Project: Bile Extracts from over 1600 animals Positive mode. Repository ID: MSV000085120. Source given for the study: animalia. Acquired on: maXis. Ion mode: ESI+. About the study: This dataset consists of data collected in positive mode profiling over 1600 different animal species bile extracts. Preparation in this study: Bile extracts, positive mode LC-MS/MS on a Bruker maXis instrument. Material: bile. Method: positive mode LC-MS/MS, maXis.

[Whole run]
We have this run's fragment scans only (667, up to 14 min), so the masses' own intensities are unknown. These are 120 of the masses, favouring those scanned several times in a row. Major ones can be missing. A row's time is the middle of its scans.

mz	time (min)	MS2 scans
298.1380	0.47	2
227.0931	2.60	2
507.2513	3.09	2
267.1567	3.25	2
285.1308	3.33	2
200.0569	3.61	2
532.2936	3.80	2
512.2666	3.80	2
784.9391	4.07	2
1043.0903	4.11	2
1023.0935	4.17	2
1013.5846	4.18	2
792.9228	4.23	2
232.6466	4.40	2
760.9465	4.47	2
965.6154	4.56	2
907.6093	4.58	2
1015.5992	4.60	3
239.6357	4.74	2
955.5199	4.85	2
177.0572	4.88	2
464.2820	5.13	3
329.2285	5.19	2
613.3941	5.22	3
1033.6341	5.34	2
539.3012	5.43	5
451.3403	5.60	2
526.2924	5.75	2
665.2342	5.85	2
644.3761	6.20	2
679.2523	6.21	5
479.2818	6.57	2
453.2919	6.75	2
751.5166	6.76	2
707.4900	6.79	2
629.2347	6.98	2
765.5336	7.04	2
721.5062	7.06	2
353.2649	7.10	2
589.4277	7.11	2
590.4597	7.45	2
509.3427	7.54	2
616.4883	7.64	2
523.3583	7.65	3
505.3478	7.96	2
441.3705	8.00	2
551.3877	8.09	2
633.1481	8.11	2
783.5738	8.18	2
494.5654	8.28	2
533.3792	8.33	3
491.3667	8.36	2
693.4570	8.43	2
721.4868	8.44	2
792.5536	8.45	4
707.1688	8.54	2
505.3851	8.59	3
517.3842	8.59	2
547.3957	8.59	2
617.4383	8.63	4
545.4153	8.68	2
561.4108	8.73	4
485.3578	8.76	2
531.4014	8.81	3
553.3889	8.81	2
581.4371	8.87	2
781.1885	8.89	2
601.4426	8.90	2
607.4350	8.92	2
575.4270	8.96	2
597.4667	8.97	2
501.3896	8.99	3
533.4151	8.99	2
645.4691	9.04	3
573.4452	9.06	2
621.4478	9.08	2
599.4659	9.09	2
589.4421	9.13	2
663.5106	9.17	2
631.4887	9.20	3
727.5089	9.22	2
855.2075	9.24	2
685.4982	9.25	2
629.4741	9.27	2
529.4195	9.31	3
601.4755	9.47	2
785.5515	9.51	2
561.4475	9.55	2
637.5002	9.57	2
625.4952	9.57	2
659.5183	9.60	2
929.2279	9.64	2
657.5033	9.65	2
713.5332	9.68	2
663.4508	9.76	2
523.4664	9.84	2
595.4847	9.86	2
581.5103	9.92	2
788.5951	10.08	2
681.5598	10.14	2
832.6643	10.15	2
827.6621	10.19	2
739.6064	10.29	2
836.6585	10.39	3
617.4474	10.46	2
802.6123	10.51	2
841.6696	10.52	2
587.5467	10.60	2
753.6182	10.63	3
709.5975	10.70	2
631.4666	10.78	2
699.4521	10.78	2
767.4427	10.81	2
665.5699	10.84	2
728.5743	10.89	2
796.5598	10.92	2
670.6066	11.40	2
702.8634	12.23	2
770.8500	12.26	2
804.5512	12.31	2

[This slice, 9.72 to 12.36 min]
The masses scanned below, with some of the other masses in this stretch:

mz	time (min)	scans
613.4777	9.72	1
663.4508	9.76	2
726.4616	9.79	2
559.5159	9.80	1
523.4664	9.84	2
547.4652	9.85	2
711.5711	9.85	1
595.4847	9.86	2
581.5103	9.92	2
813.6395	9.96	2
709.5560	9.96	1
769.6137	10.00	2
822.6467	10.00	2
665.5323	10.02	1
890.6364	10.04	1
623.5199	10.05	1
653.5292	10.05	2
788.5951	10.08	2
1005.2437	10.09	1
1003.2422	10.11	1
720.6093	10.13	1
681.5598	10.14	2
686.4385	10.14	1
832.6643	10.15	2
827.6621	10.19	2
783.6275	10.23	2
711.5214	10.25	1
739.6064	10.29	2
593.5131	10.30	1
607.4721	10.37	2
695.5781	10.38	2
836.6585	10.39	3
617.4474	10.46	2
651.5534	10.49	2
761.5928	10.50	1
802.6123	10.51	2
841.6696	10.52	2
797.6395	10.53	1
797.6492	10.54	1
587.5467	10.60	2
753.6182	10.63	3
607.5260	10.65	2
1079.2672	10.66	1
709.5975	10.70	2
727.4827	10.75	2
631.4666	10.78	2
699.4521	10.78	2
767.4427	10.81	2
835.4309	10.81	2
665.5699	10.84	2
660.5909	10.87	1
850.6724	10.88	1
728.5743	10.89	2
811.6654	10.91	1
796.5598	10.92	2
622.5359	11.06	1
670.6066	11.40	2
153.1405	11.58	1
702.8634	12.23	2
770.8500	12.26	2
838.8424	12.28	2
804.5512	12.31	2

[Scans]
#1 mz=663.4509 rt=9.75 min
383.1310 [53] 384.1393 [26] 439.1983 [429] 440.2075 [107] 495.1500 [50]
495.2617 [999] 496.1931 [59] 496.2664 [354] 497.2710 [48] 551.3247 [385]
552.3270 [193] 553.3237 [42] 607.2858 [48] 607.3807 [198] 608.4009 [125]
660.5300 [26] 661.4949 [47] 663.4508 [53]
Likely Tris(2,4-di-tert-butylphenyl)phosphate, CC(C)(C)c1ccc(OP(=O)(Oc2ccc(C(C)(C)C)cc2C(C)(C)C)Oc2ccc(C(C)(C)C)cc2C(C)(C)C)c(C(C)(C)C)c1 (C42H63O4P, [M+H]+). Estimated probability 0.83. Likely class: Organic phosphoric acids and derivatives.
Chance of each structure for C42H63O4P [M+H]+: 0.83 Tris(2,4-di-tert-butylphenyl)phosphate, CC(C)(C)c1ccc(OP(=O)(Oc2ccc(C(C)(C)C)cc2C(C)(C)C)Oc2ccc(C(C)(C)C)cc2C(C)(C)C)c(C(C)(C)C)c1; 0.17 none of these
Peak assignments: 440.2075 C26H33O4P+•; 495.2617 C30H40O4P+; 551.3247 C34H48O4P+; 608.4009 C38H57O4P+•; 663.4508 C42H64O4P+ (precursor)

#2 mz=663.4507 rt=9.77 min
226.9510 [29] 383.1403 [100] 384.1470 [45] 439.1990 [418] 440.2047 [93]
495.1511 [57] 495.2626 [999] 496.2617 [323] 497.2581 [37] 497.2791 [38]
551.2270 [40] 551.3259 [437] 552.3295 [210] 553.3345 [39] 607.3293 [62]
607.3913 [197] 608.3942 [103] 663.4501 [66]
Likely Tris(2,4-di-tert-butylphenyl)phosphate, CC(C)(C)c1ccc(OP(=O)(Oc2ccc(C(C)(C)C)cc2C(C)(C)C)Oc2ccc(C(C)(C)C)cc2C(C)(C)C)c(C(C)(C)C)c1 (C42H63O4P, [M+H]+). Estimated probability 0.82. Likely class: Organic phosphoric acids and derivatives.
Chance of each structure for C42H63O4P [M+H]+: 0.82 Tris(2,4-di-tert-butylphenyl)phosphate, CC(C)(C)c1ccc(OP(=O)(Oc2ccc(C(C)(C)C)cc2C(C)(C)C)Oc2ccc(C(C)(C)C)cc2C(C)(C)C)c(C(C)(C)C)c1; 0.18 none of these
Peak assignments: 383.1403 C22H24O4P+; 495.2626 C30H40O4P+; 551.3259 C34H48O4P+; 607.3913 C38H56O4P+; 608.3942 C38H57O4P+•; 663.4501 C42H64O4P+ (precursor)

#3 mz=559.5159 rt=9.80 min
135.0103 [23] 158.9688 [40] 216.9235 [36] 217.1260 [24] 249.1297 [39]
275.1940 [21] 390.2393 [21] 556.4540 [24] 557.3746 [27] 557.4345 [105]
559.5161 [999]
Likely inorganic or metal-containing ion. This scan alone may not settle the call. Estimated probability 0.75.

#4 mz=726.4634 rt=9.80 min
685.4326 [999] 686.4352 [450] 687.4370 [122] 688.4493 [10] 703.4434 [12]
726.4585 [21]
Candidate ion formulas, none certain: C35H68NO14+ 0.08.

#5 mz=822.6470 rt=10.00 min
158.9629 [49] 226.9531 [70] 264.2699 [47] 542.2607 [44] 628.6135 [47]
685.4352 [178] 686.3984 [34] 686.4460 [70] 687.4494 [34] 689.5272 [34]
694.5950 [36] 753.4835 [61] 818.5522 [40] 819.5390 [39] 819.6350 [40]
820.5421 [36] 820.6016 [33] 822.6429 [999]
Best ion formula, uncertain: C46H89NNaO9+. This scan alone may not settle the call.

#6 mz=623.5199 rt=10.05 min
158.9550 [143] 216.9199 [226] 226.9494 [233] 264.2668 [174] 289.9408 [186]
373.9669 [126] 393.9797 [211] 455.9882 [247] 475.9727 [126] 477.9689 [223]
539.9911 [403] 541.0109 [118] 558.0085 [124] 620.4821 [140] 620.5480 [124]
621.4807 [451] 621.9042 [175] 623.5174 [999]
Best ion formula, uncertain: C38H71O6+. This scan alone may not settle the call.

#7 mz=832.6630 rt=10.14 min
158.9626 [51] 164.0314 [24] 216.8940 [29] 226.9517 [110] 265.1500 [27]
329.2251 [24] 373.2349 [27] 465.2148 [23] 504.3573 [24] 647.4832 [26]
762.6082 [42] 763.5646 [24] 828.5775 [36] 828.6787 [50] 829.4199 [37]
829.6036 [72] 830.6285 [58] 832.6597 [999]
Ion formula C48H91NNaO8+; adduct and structure open. Another ion of the same compound would help confirm this.

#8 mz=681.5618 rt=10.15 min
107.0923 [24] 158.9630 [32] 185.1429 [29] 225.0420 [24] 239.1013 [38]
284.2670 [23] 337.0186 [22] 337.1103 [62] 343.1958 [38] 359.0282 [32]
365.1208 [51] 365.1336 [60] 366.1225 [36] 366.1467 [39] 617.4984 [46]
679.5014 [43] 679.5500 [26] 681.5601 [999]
Likely siloxane background ion. This scan alone may not settle the call. Estimated probability 0.87.

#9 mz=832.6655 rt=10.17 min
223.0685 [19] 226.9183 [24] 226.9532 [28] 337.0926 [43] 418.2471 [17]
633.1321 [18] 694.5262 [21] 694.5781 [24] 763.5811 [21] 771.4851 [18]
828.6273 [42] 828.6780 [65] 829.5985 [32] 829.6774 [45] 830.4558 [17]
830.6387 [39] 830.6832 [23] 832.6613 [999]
Best ion formula, uncertain: C48H91NNaO8+. Another ion of the same compound would help confirm this.

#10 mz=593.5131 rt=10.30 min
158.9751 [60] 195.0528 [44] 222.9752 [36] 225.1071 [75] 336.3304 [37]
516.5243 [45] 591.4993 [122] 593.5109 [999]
Best ion formula, uncertain: C37H69O5+.

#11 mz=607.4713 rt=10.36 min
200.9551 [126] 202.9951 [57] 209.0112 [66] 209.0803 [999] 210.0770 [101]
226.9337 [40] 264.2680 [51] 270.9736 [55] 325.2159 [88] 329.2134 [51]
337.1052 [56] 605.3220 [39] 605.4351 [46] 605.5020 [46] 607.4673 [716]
Best ion formula, uncertain: C40H63O4+. Estimated probability 0.76.
Peak assignments: 209.0803 C11H13O4+; 325.2159 C22H29O2+; 607.4673 C40H63O4+ (precursor)

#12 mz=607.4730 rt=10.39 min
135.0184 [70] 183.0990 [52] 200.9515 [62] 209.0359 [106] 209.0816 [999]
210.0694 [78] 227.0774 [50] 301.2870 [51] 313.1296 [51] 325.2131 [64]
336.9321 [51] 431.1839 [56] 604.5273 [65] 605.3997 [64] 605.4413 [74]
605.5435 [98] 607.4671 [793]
Best ion formula, uncertain: C40H63O4+. This scan alone may not settle the call. Estimated probability 0.75.
Peak assignments: 209.0816 C11H13O4+; 301.2870 C22H37+; 607.4671 C40H63O4+ (precursor)

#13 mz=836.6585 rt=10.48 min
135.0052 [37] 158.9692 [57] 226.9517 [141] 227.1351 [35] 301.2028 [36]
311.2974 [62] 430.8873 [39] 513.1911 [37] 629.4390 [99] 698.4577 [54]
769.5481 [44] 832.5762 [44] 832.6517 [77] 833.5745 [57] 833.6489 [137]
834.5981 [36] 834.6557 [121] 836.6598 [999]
Ion formula C47H91NNaO9+; adduct and structure open. Another ion of the same compound would help confirm this.

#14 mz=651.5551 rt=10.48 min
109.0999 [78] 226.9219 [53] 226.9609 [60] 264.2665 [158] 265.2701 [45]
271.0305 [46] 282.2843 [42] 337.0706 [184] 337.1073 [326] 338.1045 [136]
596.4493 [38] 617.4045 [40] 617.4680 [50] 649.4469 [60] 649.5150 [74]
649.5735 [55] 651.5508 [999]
Best ion formula, uncertain: C40H75O6+. This scan alone may not settle the call.

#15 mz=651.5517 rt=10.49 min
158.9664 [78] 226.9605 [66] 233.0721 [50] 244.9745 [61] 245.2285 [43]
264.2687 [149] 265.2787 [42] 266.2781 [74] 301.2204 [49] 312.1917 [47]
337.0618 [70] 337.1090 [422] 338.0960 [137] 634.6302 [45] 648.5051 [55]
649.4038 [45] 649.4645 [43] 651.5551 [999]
Best ion formula, uncertain: C40H75O6+. This scan alone may not settle the call.

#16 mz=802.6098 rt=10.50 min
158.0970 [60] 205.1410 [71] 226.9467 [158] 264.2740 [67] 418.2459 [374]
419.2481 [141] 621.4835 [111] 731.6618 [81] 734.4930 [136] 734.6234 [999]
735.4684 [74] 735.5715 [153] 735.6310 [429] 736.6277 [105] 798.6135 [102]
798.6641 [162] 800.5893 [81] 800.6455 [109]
Low-mass fragments fit 158.0970 C11H12N+.

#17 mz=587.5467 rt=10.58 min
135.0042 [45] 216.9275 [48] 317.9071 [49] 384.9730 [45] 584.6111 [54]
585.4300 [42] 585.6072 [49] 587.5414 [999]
Likely inorganic or metal-containing ion. This scan alone may not settle the call. Estimated probability 0.78.

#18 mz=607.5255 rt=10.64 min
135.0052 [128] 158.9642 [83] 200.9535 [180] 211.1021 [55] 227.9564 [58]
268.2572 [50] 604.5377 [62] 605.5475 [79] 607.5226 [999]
Likely inorganic or metal-containing ion. This scan alone may not settle the call. Estimated probability 0.75.

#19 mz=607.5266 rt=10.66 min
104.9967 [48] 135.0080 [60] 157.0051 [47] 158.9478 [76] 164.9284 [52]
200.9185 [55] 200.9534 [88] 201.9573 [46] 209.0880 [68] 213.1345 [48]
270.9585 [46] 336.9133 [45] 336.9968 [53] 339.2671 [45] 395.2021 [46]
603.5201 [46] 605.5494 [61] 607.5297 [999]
Likely inorganic or metal-containing ion. This scan alone may not settle the call. Estimated probability 0.73.

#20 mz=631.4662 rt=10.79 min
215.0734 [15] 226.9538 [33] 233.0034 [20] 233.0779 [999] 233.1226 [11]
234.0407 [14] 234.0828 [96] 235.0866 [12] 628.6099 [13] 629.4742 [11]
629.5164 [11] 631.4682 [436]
Likely formula C40H64O4 ([M+Na]+, ion C40H64NaO4+). Estimated probability 0.71.
Chance of each structure for C40H64O4 [M+Na]+: 0.14 CCC(CCC(C)C1CCC2C3CCC4CC(OC(=O)CCc5ccc(OC)c(OC)c5)CCC4(C)C3CCC12C)C(C)C (in silico); 0.86 none of these
Peak assignments: 233.0779 C11H14NaO4+; 631.4682 C40H64NaO4+ (precursor)

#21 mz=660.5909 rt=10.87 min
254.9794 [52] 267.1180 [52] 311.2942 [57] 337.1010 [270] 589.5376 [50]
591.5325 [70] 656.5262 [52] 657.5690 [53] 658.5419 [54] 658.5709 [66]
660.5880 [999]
Best ion formula, uncertain: C40H79NNaO4+. This scan alone may not settle the call.

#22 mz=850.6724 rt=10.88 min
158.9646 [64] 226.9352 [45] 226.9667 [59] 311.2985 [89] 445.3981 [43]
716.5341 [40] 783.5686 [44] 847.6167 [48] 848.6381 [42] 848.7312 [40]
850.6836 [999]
Best ion formula, uncertain: C50H93NO7P+. This scan alone may not settle the call.

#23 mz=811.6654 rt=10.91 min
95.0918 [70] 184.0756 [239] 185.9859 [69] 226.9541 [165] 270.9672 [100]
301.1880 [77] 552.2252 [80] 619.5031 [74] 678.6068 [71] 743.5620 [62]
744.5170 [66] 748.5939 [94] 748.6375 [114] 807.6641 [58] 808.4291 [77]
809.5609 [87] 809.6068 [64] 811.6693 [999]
Tentatively the lipid SM 42:3;O2 (C47H91N2O6P, [M+H]+).

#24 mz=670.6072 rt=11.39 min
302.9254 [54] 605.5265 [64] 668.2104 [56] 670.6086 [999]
Best ion formula, uncertain: C42H81NNaO3+. Another ion of the same compound would help confirm this.

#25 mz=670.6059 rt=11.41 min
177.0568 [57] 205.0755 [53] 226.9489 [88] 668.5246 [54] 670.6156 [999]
Best ion formula, uncertain: C42H81NNaO3+. Another ion of the same compound would help confirm this.

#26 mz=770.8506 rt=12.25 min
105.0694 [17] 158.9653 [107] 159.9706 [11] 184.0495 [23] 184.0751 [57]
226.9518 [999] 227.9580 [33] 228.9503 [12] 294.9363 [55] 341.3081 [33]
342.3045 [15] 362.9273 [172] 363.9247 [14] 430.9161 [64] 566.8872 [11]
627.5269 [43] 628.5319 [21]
Likely salt cluster ion. This scan alone may not settle the call. Estimated probability 0.88.

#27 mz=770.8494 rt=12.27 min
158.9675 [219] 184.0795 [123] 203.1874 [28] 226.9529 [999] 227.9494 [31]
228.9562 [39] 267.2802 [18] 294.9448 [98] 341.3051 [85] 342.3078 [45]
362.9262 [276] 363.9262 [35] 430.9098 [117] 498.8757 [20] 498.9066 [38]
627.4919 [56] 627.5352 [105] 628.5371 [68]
Likely salt cluster ion. Estimated probability 0.90.

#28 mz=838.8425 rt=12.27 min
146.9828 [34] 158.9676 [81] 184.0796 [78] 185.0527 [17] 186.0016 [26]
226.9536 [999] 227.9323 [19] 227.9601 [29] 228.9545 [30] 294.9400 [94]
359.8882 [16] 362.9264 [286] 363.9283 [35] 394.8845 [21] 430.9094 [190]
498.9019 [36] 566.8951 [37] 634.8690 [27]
Likely salt cluster ion. Estimated probability 0.89.

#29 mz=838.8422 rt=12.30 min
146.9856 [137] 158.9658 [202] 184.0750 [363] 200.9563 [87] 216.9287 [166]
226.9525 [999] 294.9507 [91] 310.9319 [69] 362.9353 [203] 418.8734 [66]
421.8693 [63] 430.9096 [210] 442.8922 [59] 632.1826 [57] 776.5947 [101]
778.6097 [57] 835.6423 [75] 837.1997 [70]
Likely salt cluster ion. This scan alone may not settle the call. Estimated probability 0.88.

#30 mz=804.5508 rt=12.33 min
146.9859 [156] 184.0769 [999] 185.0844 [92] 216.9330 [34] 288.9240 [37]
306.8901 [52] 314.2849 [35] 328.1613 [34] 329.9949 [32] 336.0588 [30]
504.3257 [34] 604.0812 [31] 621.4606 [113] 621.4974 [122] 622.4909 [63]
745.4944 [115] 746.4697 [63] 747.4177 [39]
Ion formula C46H79NO8P+; adduct and structure open.

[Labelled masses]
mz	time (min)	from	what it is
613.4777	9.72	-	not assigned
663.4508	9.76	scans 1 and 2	likely Tris(2,4-di-tert-butylphenyl)phosphate, C42H63O4P [M+H]+, usually a lab contaminant
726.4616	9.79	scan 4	not assigned
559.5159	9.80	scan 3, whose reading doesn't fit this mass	not assigned
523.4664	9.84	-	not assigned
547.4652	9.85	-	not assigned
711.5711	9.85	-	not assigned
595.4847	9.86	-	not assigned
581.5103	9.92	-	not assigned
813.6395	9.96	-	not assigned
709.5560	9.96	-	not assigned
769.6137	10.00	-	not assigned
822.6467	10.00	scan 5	tentatively C46H89NNaO9+
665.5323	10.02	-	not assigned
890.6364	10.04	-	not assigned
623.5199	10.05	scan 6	tentatively C38H71O6+
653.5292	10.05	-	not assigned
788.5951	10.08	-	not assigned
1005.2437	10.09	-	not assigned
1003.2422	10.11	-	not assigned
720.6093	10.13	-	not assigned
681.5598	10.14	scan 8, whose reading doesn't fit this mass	not assigned
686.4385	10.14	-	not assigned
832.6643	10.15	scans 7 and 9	probably C48H91NNaO8+
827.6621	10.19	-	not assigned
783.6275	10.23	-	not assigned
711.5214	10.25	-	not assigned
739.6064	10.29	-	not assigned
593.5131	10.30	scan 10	tentatively C37H69O5+
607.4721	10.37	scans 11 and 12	tentatively C40H63O4+
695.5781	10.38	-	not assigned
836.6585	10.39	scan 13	probably C47H91NNaO9+
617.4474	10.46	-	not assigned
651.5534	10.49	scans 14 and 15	tentatively C40H75O6+
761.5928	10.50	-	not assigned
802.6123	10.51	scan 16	not assigned
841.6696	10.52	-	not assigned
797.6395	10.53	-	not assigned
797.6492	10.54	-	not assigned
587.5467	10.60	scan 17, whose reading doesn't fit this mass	not assigned
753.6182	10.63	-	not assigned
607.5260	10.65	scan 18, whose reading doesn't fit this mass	not assigned
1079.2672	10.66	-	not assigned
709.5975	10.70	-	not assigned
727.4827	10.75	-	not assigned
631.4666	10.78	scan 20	probably C40H64O4 [M+Na]+
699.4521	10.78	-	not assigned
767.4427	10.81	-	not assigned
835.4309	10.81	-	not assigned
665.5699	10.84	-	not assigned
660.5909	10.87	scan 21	tentatively C40H79NNaO4+
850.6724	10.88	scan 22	tentatively C50H93NO7P+
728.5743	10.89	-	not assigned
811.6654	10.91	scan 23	tentatively SM 42:3;O2, C47H91N2O6P [M+H]+
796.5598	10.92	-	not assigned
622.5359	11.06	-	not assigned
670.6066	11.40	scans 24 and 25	tentatively C42H81NNaO3+
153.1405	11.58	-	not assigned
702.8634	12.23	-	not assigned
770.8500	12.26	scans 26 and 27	probably a salt cluster ion
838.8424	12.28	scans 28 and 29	probably a salt cluster ion
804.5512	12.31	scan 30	probably C46H79NO8P+